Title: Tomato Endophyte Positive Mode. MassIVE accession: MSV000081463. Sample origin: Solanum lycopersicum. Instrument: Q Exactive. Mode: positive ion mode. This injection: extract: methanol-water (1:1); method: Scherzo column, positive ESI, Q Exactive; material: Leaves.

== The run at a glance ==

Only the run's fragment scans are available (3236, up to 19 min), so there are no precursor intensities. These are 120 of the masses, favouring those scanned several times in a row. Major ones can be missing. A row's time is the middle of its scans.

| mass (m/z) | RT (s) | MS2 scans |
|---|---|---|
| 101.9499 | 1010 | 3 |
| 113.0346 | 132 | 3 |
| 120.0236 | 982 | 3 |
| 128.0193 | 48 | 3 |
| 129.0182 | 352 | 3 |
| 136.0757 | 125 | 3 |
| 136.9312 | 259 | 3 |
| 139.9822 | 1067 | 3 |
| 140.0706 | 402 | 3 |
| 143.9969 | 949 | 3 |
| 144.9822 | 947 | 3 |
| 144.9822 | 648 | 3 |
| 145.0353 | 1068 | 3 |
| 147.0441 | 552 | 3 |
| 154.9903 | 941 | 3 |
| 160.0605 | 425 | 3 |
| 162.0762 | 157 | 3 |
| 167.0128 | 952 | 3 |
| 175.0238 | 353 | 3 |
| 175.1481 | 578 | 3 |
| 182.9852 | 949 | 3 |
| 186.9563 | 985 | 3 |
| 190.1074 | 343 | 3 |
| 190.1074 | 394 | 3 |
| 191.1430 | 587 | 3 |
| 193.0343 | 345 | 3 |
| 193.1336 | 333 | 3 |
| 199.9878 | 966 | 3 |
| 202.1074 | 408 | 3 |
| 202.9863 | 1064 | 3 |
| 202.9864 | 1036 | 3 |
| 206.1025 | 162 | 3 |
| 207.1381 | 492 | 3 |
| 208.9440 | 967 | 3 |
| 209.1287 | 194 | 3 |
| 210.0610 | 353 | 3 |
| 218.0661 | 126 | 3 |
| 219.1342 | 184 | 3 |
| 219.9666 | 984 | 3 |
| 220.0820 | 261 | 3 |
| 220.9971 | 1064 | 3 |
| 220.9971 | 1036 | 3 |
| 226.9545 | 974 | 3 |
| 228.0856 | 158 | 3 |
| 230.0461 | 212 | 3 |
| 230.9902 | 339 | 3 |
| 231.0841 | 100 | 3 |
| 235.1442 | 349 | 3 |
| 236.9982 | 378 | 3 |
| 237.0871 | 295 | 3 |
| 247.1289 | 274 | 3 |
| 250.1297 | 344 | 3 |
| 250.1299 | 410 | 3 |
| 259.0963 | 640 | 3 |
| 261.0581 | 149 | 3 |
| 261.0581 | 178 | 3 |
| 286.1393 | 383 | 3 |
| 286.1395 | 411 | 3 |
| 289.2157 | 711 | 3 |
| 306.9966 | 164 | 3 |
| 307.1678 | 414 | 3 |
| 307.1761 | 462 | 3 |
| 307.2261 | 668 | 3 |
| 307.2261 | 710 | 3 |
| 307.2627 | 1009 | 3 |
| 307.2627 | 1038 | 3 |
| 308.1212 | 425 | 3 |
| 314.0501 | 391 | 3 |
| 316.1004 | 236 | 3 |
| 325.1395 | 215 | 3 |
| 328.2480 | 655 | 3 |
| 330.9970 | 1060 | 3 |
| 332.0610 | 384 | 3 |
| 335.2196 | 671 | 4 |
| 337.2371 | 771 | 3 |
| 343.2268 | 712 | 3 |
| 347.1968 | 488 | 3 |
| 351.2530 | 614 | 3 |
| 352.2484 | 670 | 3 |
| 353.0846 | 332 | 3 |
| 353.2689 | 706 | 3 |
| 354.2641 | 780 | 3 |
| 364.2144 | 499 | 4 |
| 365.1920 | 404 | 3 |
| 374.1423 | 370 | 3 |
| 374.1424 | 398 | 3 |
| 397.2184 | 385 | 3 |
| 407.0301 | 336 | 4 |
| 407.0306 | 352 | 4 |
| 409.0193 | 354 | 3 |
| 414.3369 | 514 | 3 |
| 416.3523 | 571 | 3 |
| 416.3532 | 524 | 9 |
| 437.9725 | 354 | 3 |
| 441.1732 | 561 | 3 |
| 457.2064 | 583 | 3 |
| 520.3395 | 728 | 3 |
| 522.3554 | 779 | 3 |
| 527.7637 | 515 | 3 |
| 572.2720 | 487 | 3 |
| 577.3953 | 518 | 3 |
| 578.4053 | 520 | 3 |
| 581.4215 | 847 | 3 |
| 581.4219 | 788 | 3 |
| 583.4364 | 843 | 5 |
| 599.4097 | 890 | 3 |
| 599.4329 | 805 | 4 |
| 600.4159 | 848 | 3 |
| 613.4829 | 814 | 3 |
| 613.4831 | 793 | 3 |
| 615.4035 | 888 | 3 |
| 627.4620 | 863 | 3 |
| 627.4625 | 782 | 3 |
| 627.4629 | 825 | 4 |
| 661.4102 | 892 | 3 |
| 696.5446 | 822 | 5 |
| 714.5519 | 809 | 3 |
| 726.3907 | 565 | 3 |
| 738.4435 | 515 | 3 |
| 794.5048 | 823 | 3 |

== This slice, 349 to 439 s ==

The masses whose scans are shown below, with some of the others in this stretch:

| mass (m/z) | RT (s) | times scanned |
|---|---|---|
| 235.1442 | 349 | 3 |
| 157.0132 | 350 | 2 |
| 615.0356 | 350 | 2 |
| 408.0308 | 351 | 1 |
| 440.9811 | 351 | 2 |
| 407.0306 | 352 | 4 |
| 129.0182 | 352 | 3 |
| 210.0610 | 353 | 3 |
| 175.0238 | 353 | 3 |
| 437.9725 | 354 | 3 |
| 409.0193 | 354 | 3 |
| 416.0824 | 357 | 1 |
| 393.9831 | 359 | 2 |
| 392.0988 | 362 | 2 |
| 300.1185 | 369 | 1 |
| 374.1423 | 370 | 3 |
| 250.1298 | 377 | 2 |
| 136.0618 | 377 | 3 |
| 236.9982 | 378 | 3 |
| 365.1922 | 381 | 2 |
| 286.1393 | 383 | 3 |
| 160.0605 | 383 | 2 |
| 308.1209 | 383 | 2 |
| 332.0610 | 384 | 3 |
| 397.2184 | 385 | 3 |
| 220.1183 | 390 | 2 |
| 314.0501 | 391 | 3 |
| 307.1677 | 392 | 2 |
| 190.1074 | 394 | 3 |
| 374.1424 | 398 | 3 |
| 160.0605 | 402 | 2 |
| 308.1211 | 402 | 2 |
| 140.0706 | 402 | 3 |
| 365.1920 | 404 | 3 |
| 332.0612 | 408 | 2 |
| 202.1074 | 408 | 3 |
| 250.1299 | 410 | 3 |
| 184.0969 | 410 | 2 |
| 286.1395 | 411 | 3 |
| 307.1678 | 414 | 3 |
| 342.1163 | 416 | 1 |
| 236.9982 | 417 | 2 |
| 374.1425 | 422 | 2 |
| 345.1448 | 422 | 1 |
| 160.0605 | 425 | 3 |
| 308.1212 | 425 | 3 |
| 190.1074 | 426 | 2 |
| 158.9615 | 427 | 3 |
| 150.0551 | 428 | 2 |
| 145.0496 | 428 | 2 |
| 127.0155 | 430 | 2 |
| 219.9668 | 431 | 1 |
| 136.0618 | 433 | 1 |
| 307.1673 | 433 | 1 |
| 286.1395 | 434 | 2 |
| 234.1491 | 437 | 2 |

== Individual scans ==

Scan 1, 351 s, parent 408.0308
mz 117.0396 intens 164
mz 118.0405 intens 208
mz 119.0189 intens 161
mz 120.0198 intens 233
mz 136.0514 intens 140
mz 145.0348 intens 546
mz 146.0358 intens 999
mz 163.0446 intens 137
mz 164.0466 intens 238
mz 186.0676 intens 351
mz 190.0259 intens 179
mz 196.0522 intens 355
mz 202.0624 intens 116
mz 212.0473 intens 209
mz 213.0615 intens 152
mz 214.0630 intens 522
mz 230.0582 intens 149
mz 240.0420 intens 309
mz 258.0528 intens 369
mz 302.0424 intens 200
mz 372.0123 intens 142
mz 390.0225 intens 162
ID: C14H8F2N7O4S+ fits the precursor's mass; [M+H]+ of C14H7F2N7O4S. Structure not assigned.
Peaks:
  230.0582 C9H5FN7+
  390.0225 C14H6F2N7O3S+ (loss of H2O)

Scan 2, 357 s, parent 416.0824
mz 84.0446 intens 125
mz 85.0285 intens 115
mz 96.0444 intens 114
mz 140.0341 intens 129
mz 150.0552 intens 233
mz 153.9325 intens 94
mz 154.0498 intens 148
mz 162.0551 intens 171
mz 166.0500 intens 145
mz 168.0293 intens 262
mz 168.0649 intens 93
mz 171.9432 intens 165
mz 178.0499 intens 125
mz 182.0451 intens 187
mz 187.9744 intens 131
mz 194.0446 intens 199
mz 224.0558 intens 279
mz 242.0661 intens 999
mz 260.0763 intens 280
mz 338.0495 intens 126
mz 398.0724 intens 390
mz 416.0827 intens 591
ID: Ion formula probably C16H18NO12+.
Peaks:
  84.0446 C4H6NO+
  85.0285 C4H5O2+
  96.0444 C5H6NO+
  140.0341 C6H6NO3+
  150.0552 C8H8NO2+
  154.0498 C7H8NO3+
  162.0551 C9H8NO2+
  166.0500 C8H8NO3+
  168.0293 C7H6NO4+
  168.0649 C8H10NO3+
  178.0499 C9H8NO3+
  182.0451 C8H8NO4+
  194.0446 C9H8NO4+
  224.0558 C10H10NO5+
  242.0661 C10H12NO6+
  260.0763 C10H14NO7+
  338.0495 C14H12NO9+ (loss of C2H6O3)
  398.0724 C16H16NO11+ (loss of H2O)
  416.0827 precursor

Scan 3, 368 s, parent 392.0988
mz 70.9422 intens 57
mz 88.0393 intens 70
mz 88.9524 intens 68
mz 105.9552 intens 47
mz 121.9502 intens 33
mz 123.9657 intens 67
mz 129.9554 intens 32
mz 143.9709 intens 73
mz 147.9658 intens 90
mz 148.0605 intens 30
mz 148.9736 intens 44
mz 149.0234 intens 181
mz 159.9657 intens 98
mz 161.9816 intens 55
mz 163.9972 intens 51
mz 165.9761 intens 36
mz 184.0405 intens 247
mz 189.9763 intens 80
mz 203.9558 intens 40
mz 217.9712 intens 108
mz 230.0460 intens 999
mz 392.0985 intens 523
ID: Precursor loses C6H10O5 to 230.0460. By mass alone: 88.0393 C3H6NO2+.

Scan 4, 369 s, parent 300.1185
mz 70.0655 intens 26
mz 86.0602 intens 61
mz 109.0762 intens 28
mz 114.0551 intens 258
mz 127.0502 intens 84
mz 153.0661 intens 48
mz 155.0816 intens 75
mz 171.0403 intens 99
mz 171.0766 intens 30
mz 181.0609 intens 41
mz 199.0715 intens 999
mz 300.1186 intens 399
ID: Ion C12H18N3O6+, likely [M+H]+ of C12H17N3O6; structure open. Likely class: Carboxylic acids and derivatives.
Peaks:
  86.0602 C4H8NO+
  114.0551 C5H8NO2+
  127.0502 C5H7N2O2+
  153.0661 C7H9N2O2+
  155.0816 C7H11N2O2+
  171.0403 C6H7N2O4+
  181.0609 C8H9N2O3+
  199.0715 C8H11N2O4+
  300.1186 precursor

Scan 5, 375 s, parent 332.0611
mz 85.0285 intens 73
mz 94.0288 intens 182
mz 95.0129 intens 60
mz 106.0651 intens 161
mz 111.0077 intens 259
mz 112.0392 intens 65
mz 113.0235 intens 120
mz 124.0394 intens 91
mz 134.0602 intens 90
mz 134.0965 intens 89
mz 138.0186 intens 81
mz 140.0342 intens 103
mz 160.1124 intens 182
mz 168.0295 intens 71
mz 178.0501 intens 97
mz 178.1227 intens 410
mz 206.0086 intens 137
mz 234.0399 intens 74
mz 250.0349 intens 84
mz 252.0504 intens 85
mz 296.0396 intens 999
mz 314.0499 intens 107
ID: Ion C12H14NO10+, likely [M+H]+ of C12H13NO10; structure open.
Peaks:
  85.0285 C4H5O2+
  94.0288 C5H4NO+
  95.0129 C5H3O2+
  106.0651 C7H8N+
  111.0077 C5H3O3+
  112.0392 C5H6NO2+
  113.0235 C5H5O3+
  124.0394 C6H6NO2+
  134.0602 C8H8NO+
  138.0186 C6H4NO3+
  140.0342 C6H6NO3+
  168.0295 C7H6NO4+
  178.0501 C9H8NO3+
  234.0399 C11H8NO5+
  250.0349 C11H8NO6+
  252.0504 C11H10NO6+ (loss of CH4O4)
  296.0396 C12H10NO8+ (loss of 2 H2O)
  314.0499 C12H12NO9+ (loss of H2O)
Possible structures for C12H13NO10 [M+H]+ (probability):
  48% O=C1OC(C(O)CO)C(=O)C1=NC1=C(O)C(C(O)CO)OC1=O
  52% other

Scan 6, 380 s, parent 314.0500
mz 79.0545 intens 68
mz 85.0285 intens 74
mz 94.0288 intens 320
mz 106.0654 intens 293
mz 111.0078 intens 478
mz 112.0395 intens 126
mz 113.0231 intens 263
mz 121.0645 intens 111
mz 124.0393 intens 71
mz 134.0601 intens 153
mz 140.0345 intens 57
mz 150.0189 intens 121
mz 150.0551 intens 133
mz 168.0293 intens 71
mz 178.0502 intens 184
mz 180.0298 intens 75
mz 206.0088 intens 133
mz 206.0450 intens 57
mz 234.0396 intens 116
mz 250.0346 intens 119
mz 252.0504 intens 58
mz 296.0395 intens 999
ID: Ion formula probably C12H12NO9+. This ion alone may not settle the call.
Peaks:
  79.0545 C6H7+
  85.0285 C4H5O2+
  94.0288 C5H4NO+
  106.0654 C7H8N+
  111.0078 C5H3O3+
  112.0395 C5H6NO2+
  113.0231 C5H5O3+
  121.0645 C8H9O+
  124.0393 C6H6NO2+
  134.0601 C8H8NO+
  140.0345 C6H6NO3+
  150.0189 C7H4NO3+
  150.0551 C8H8NO2+
  168.0293 C7H6NO4+
  178.0502 C9H8NO3+
  180.0298 C8H6NO4+
  206.0450 C10H8NO4+
  234.0396 C11H8NO5+ (loss of CH4O4)
  250.0346 C11H8NO6+ (loss of CH2O2 + H2O)
  252.0504 C11H10NO6+ (loss of CH2O3)
  296.0395 C12H10NO8+ (loss of H2O)

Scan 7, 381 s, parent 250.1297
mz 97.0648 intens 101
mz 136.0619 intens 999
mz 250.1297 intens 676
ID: Ion C11H16N5O2+, likely [M+H]+ of C11H15N5O2; structure open.
Peaks:
  97.0648 C6H9O+
  136.0619 C5H6N5+
  250.1297 precursor

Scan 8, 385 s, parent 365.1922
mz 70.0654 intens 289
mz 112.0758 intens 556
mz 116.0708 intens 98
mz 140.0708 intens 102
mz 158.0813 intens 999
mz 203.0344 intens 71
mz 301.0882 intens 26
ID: Ion formula probably C15H29N2O8+.
Peaks:
  70.0654 C4H8N+
  112.0758 C6H10NO+
  116.0708 C5H10NO2+
  140.0708 C7H10NO2+
  158.0813 C7H12NO3+

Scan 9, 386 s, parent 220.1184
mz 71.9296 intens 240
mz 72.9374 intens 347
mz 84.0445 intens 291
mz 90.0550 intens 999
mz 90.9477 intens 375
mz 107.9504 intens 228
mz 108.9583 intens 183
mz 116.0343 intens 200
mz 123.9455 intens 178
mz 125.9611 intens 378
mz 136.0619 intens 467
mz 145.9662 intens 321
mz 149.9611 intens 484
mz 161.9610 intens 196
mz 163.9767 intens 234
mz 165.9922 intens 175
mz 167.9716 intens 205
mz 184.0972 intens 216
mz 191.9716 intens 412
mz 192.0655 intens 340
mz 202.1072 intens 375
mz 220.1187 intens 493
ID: [M+H]+ of C9H17NO5; probably pantothenic acid, CC(C)(CO)C(O)C(=O)NCCC(=O)O or a near isomer. Much of the strong signal is not assigned to this ion.

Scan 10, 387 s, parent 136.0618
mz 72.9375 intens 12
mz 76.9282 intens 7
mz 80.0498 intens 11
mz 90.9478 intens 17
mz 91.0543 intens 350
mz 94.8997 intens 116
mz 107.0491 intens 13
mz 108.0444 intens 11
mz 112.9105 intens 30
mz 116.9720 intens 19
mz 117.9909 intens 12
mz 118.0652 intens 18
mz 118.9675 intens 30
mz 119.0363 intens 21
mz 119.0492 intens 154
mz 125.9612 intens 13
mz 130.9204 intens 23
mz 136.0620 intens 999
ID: Composition C5H6N5+; not identified further.

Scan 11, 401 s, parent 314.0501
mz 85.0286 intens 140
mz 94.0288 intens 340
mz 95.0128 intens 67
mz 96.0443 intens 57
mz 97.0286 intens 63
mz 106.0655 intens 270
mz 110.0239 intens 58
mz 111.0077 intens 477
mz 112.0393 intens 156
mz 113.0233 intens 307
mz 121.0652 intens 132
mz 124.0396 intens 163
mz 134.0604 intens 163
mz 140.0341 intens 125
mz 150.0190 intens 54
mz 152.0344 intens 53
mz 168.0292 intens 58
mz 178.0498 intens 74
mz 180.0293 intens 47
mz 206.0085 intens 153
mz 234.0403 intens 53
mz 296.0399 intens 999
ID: Ion formula probably C12H12NO9+. This ion alone may not settle the call.
Peaks:
  85.0286 C4H5O2+
  94.0288 C5H4NO+
  95.0128 C5H3O2+
  96.0443 C5H6NO+
  97.0286 C5H5O2+
  106.0655 C7H8N+
  110.0239 C5H4NO2+
  111.0077 C5H3O3+
  112.0393 C5H6NO2+
  113.0233 C5H5O3+
  121.0652 C8H9O+
  124.0396 C6H6NO2+
  134.0604 C8H8NO+
  140.0341 C6H6NO3+
  150.0190 C7H4NO3+
  152.0344 C7H6NO3+
  168.0292 C7H6NO4+
  178.0498 C9H8NO3+
  180.0293 C8H6NO4+
  234.0403 C11H8NO5+ (loss of CH4O4)
  296.0399 C12H10NO8+ (loss of H2O)

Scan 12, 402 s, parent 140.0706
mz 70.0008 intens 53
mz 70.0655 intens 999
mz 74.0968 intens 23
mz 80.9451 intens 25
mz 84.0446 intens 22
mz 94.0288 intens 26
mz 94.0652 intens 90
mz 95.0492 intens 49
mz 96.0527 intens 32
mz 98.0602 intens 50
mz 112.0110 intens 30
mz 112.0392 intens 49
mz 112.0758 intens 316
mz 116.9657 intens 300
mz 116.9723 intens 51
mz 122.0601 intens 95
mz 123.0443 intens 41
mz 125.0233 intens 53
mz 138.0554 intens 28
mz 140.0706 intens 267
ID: Composition C7H10NO2+; not identified further.
Peaks:
  70.0655 C4H8N+ (loss of C3H2O2)
  94.0652 C6H8N+ (loss of CH2O2)
  95.0492 C6H7O+ (loss of CH3NO)
  98.0602 C5H8NO+ (loss of C2H2O)
  112.0392 C5H6NO2+ (loss of C2H4)
  112.0758 C6H10NO+ (loss of CO)
  122.0601 C7H8NO+ (loss of H2O)
  123.0443 C7H7O2+ (loss of NH3)
  140.0706 precursor

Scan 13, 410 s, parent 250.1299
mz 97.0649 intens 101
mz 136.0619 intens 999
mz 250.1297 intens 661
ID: Ion C11H16N5O2+, likely [M+H]+ of C11H15N5O2; structure open.
Peaks:
  97.0649 C6H9O+
  136.0619 C5H6N5+
  250.1297 precursor
Possible structures for C11H15N5O2 [M+H]+ (probability):
  24% Nc1ncnc2c1ncn2C1CC(CO)C1CO
  7% 2-(6-aminopurin-9-yl)-5-(hydroxymethyl)cyclopentan-1-ol, Nc1ncnc2c1ncn2C1CCC(CO)C1O
  7% 4-(6-aminopurin-9-yl)-2-(hydroxymethyl)cyclopentan-1-ol, Nc1ncnc2c1ncn2C1CC(O)C(CO)C1
  3% 3-(6-aminopurin-9-yl)-5-methylcyclopentane-1,2-diol, CC1CC(n2cnc3c(N)ncnc32)C(O)C1O
  3% CC1CC(n2ncc3c(N)ncnc32)C(O)C1O
  56% other

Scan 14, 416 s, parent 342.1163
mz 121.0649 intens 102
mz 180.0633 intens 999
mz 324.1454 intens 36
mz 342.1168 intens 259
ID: Ranked ion formulas (unconfirmed): C13H21NNaO8+ 0.35. Precursor loses C6H10O5 to 180.0633. By mass alone: 121.0649 C8H9O+.

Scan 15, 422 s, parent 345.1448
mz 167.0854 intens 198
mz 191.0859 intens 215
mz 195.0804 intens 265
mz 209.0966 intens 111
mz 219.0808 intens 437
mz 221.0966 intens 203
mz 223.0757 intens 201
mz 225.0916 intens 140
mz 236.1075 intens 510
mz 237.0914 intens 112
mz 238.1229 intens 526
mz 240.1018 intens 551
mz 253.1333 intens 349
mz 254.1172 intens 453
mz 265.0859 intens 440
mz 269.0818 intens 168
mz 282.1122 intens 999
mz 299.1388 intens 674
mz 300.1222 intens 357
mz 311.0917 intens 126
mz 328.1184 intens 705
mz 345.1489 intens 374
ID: Ion C18H21N2O5+, likely [M+H]+ of C18H20N2O5; structure open.
Peaks:
  167.0854 C13H11+
  191.0859 C15H11+
  195.0804 C14H11O+
  209.0966 C15H13O+
  219.0808 C16H11O+
  221.0966 C16H13O+
  223.0757 C15H11O2+
  225.0916 C15H13O2+
  236.1075 C16H14NO+
  237.0914 C16H13O2+
  238.1229 C16H16NO+
  240.1018 C15H14NO2+
  253.1333 C16H17N2O+ (loss of C2H4O4)
  254.1172 C16H16NO2+ (loss of C2H5NO3)
  265.0859 C17H13O3+
  269.0818 C16H13O4+ (loss of C2H8N2O)
  282.1122 C17H16NO3+ (loss of CH5NO2)
  299.1388 C17H19N2O3+ (loss of CH2O2)
  300.1222 C17H18NO4+ (loss of CH3NO)
  328.1184 C18H18NO5+ (loss of NH3)
Possible structures for C18H20N2O5 [M+H]+ (probability):
  9% NC(Cc1cccc(-c2cc(CC(N)C(=O)O)ccc2O)c1)C(=O)O (in silico)
  4% NC(Cc1ccccc1-c1cc(O)ccc1CC(N)C(=O)O)C(=O)O
  3% NC(Cc1ccc(-c2cc(CC(N)C(=O)O)ccc2O)cc1)C(=O)O (in silico)
  84% other

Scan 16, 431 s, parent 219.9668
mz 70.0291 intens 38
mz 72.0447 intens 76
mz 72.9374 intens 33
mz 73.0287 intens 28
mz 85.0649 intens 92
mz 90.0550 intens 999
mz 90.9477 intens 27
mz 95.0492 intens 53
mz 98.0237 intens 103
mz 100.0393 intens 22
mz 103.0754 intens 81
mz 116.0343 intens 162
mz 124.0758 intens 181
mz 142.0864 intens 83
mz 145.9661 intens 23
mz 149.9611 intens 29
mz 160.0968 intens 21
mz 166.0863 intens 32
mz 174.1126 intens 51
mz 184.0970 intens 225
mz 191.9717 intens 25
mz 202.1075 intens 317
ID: No annotation.

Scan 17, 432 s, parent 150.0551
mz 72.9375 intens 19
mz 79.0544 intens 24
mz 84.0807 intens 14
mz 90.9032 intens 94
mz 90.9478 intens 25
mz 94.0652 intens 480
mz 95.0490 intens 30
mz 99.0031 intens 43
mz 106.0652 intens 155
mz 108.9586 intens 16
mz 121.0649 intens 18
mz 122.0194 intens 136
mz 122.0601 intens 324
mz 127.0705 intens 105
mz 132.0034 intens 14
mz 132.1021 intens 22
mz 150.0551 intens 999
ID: Ion C8H8NO2+, likely [M+H]+ of C8H7NO2; structure open. A better scan would help confirm this.
Peaks:
  79.0544 C6H7+ (loss of C2HNO2)
  94.0652 C6H8N+ (loss of C2O2)
  95.0490 C6H7O+ (loss of C2HNO)
  106.0652 C7H8N+ (loss of CO2)
  122.0601 C7H8NO+ (loss of CO)
  150.0551 precursor

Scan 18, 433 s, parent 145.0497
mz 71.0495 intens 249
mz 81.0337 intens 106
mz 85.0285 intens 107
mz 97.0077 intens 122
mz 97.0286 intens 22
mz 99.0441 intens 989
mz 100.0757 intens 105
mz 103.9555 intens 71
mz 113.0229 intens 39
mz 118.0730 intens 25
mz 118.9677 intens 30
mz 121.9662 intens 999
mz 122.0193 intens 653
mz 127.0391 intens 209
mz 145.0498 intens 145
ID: Composition C6H9O4+; not identified further.

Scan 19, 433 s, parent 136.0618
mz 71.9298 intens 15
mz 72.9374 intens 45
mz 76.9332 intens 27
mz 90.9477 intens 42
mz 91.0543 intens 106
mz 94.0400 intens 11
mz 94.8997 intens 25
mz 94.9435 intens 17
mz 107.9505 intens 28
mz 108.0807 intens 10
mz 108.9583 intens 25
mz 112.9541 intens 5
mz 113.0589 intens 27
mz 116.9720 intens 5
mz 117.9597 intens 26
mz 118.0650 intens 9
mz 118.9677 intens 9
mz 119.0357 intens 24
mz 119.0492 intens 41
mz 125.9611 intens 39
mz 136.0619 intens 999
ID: Ion formula probably C5H6N5+.

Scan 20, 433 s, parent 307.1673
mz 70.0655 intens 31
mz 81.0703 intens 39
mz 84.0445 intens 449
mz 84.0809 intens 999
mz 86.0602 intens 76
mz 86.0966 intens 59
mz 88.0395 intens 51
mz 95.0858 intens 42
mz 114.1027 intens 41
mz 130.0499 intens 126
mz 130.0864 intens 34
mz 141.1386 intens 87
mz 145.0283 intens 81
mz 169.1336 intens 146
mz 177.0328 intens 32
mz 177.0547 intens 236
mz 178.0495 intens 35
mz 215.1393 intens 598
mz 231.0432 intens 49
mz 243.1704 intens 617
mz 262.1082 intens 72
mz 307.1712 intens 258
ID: Ranked ion formulas (unconfirmed): C13H27N2O4S+ 0.10. By mass alone: 169.1336 C9H17N2O+, 141.1386 C8H17N2+, 130.0499 C5H8NO3+, 88.0395 C3H6NO2+, 86.0966 C5H12N+, 86.0602 C4H8NO+, 84.0809 C5H10N+, 84.0445 C4H6NO+.

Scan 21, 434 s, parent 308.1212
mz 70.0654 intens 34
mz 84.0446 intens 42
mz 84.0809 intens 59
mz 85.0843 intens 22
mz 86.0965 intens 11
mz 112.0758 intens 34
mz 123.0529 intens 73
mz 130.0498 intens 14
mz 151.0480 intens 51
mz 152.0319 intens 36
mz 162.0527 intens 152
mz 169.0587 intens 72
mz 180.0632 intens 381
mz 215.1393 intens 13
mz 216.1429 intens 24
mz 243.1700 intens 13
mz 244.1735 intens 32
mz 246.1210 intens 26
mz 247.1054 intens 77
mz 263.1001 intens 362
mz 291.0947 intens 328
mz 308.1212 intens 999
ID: Ion formula probably C12H19N3NaO5+.
Peaks:
  70.0654 C4H8N+
  84.0446 C4H6NO+
  84.0809 C5H10N+
  112.0758 C6H10NO+
  123.0529 C4H8N2NaO+
  151.0480 C5H8N2NaO2+
  152.0319 C5H7NNaO3+
  162.0527 C7H9NNaO2+
  169.0587 C5H10N2NaO3+
  180.0632 C7H11NNaO3+
  246.1210 C11H17N3NaO2+ (loss of CH2O3)
  247.1054 C11H16N2NaO3+ (loss of CH3NO2)
  263.1001 C11H16N2NaO4+ (loss of CH3NO)
  291.0947 C12H16N2NaO5+ (loss of NH3)
  308.1212 precursor

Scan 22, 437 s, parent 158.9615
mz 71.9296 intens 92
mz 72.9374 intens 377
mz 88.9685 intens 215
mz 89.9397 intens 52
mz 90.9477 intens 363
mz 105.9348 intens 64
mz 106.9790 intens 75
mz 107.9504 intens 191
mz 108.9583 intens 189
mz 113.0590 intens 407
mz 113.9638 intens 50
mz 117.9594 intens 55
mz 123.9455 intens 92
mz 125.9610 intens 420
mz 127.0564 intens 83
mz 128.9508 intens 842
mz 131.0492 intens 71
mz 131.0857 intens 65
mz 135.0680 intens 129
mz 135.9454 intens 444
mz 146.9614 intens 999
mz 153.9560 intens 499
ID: Reads as salt cluster ion.

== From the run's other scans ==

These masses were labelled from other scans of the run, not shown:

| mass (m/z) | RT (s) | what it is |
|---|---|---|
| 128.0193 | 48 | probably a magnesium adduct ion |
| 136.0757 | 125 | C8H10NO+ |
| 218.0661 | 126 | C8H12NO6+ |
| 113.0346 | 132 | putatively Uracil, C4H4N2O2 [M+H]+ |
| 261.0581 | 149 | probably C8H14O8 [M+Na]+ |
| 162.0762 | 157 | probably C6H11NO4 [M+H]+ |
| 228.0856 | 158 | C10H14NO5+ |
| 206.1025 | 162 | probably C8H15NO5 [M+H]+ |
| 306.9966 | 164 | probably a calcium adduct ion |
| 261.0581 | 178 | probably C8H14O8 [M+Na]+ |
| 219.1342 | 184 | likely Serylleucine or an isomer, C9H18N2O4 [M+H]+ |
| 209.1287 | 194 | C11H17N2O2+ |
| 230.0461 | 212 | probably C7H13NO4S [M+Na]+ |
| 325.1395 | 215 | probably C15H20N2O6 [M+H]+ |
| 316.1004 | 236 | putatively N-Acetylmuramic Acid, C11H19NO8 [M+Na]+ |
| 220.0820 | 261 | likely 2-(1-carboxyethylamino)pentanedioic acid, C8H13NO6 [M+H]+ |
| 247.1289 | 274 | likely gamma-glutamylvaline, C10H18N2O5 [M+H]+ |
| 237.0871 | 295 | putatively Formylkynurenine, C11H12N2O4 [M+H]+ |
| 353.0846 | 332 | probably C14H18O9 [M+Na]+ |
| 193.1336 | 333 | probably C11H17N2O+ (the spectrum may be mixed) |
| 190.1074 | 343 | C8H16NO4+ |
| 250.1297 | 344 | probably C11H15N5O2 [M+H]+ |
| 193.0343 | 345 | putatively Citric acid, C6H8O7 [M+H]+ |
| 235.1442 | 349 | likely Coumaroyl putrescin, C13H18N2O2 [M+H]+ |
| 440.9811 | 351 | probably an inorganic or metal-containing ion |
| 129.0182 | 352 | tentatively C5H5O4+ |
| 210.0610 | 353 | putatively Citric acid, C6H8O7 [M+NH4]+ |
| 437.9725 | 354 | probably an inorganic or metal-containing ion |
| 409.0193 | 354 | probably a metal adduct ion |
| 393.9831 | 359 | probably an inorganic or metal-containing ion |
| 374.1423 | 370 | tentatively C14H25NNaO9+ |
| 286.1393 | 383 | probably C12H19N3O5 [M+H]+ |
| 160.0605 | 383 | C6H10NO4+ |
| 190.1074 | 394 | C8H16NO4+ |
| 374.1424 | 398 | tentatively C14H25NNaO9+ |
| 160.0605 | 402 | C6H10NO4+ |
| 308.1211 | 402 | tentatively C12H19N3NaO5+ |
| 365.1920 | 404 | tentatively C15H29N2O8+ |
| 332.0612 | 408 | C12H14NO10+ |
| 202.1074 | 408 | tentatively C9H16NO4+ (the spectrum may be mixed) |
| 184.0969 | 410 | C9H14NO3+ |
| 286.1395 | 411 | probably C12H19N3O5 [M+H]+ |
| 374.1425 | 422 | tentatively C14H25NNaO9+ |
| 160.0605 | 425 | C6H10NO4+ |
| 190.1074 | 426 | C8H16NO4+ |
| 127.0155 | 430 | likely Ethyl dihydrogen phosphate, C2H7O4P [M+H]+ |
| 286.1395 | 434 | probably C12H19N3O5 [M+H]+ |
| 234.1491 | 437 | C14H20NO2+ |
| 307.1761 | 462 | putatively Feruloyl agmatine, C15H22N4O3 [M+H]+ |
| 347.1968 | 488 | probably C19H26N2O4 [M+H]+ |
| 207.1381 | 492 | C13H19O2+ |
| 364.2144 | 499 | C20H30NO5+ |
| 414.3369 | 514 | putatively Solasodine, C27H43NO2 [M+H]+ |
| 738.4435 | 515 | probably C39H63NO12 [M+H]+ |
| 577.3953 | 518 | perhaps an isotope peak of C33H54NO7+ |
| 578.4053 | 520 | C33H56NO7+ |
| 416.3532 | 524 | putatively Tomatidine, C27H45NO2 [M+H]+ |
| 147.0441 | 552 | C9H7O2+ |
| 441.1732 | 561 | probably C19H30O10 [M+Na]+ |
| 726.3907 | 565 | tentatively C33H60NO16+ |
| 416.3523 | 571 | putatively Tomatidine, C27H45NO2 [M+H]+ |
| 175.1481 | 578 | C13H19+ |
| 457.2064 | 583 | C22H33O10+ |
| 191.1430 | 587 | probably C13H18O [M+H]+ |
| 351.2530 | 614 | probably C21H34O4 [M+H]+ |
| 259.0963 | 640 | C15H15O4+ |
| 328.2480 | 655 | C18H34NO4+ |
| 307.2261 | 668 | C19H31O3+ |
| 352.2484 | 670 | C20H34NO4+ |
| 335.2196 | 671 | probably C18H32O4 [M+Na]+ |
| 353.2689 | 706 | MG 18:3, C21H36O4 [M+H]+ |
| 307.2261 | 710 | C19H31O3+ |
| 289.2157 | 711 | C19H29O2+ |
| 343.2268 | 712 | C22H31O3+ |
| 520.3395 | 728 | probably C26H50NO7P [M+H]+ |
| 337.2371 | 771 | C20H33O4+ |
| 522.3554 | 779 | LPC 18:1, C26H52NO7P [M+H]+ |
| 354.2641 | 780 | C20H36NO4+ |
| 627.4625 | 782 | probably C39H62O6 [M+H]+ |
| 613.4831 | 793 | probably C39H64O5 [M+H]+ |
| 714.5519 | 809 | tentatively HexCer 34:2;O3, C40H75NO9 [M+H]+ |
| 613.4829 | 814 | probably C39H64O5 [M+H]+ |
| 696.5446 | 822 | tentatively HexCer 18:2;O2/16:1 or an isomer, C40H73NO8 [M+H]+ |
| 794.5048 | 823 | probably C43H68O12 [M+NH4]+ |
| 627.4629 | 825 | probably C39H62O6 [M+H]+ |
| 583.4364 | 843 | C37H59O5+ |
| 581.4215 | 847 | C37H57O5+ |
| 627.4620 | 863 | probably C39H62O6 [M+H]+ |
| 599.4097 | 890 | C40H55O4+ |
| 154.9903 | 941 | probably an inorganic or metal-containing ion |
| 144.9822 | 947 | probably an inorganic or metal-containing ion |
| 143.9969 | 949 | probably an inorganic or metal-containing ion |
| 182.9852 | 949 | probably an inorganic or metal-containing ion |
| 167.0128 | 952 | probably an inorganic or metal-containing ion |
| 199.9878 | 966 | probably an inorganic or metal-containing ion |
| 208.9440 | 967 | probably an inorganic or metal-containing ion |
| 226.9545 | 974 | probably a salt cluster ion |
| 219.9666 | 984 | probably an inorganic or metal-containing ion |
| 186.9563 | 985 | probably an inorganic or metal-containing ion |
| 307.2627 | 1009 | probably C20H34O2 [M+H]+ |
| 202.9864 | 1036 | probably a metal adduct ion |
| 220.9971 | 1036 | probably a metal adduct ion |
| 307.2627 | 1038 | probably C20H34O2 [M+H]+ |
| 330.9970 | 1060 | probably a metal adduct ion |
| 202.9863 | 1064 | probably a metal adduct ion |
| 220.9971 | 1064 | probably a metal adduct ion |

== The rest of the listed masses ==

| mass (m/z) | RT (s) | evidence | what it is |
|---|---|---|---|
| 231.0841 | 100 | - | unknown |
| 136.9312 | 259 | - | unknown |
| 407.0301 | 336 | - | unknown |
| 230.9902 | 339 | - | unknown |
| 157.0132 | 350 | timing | probably [M+H-2H2O]+ of the molecule that gives 210.0610 (putatively Citric acid) |
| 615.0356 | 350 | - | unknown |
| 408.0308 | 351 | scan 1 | probably C14H7F2N7O4S [M+H]+ |
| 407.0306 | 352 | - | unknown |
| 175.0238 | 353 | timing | probably [M+H-H2O]+ of the molecule that gives 210.0610 (putatively Citric acid) |
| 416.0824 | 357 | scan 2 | tentatively C16H18NO12+ |
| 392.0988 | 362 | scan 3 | unknown |
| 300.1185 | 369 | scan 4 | probably C12H17N3O6 [M+H]+ |
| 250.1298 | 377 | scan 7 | probably C11H15N5O2 [M+H]+ |
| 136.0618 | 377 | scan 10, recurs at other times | probably C5H6N5+ (perhaps background, or a peak's tail) |
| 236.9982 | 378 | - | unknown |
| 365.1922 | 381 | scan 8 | tentatively C15H29N2O8+ |
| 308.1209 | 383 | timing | probably [M+Na]+ of the molecule that gives 286.1393 (C12H19N3O5) |
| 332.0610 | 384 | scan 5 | probably C12H13NO10 [M+H]+ |
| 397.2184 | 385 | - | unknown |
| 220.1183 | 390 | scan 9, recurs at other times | likely pantothenic acid or an isomer, C9H17NO5 [M+H]+ (the spectrum may be mixed) (perhaps background, or a peak's tail) |
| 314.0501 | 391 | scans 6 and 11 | tentatively C12H12NO9+ |
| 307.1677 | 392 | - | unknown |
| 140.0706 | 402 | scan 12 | C7H10NO2+ |
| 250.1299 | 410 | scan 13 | probably C11H15N5O2 [M+H]+ |
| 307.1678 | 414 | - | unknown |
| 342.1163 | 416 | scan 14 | unknown |
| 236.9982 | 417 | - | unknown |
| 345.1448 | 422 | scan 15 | probably C18H20N2O5 [M+H]+ |
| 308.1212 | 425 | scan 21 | tentatively C12H19N3NaO5+ |
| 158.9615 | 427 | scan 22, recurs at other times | probably a salt cluster ion (perhaps background, or a peak's tail) |
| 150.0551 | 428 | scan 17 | probably C8H7NO2 [M+H]+ |
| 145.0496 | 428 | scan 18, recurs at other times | probably C6H9O4+ (perhaps background, or a peak's tail) |
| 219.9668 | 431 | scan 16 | unknown |
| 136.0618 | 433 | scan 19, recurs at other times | tentatively C5H6N5+ (perhaps background, or a peak's tail) |
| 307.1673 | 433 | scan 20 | unknown |
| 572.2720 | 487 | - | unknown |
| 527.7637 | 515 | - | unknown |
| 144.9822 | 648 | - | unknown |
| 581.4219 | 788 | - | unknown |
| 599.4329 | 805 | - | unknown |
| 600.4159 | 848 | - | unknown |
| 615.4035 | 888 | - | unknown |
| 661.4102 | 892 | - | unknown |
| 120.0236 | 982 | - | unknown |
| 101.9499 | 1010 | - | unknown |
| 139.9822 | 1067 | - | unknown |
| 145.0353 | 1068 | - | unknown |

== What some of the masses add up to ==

- At 353 s, 3 masses probably come from one molecule, putatively Citric acid (C6H8O7): 210.0610 [M+NH4]+, 175.0238 [M+H-H2O]+ and 157.0132 [M+H-2H2O]+.
- At 383 s, 2 masses probably come from one molecule, C12H19N3O5: 286.1393 [M+H]+ and 308.1209 [M+Na]+.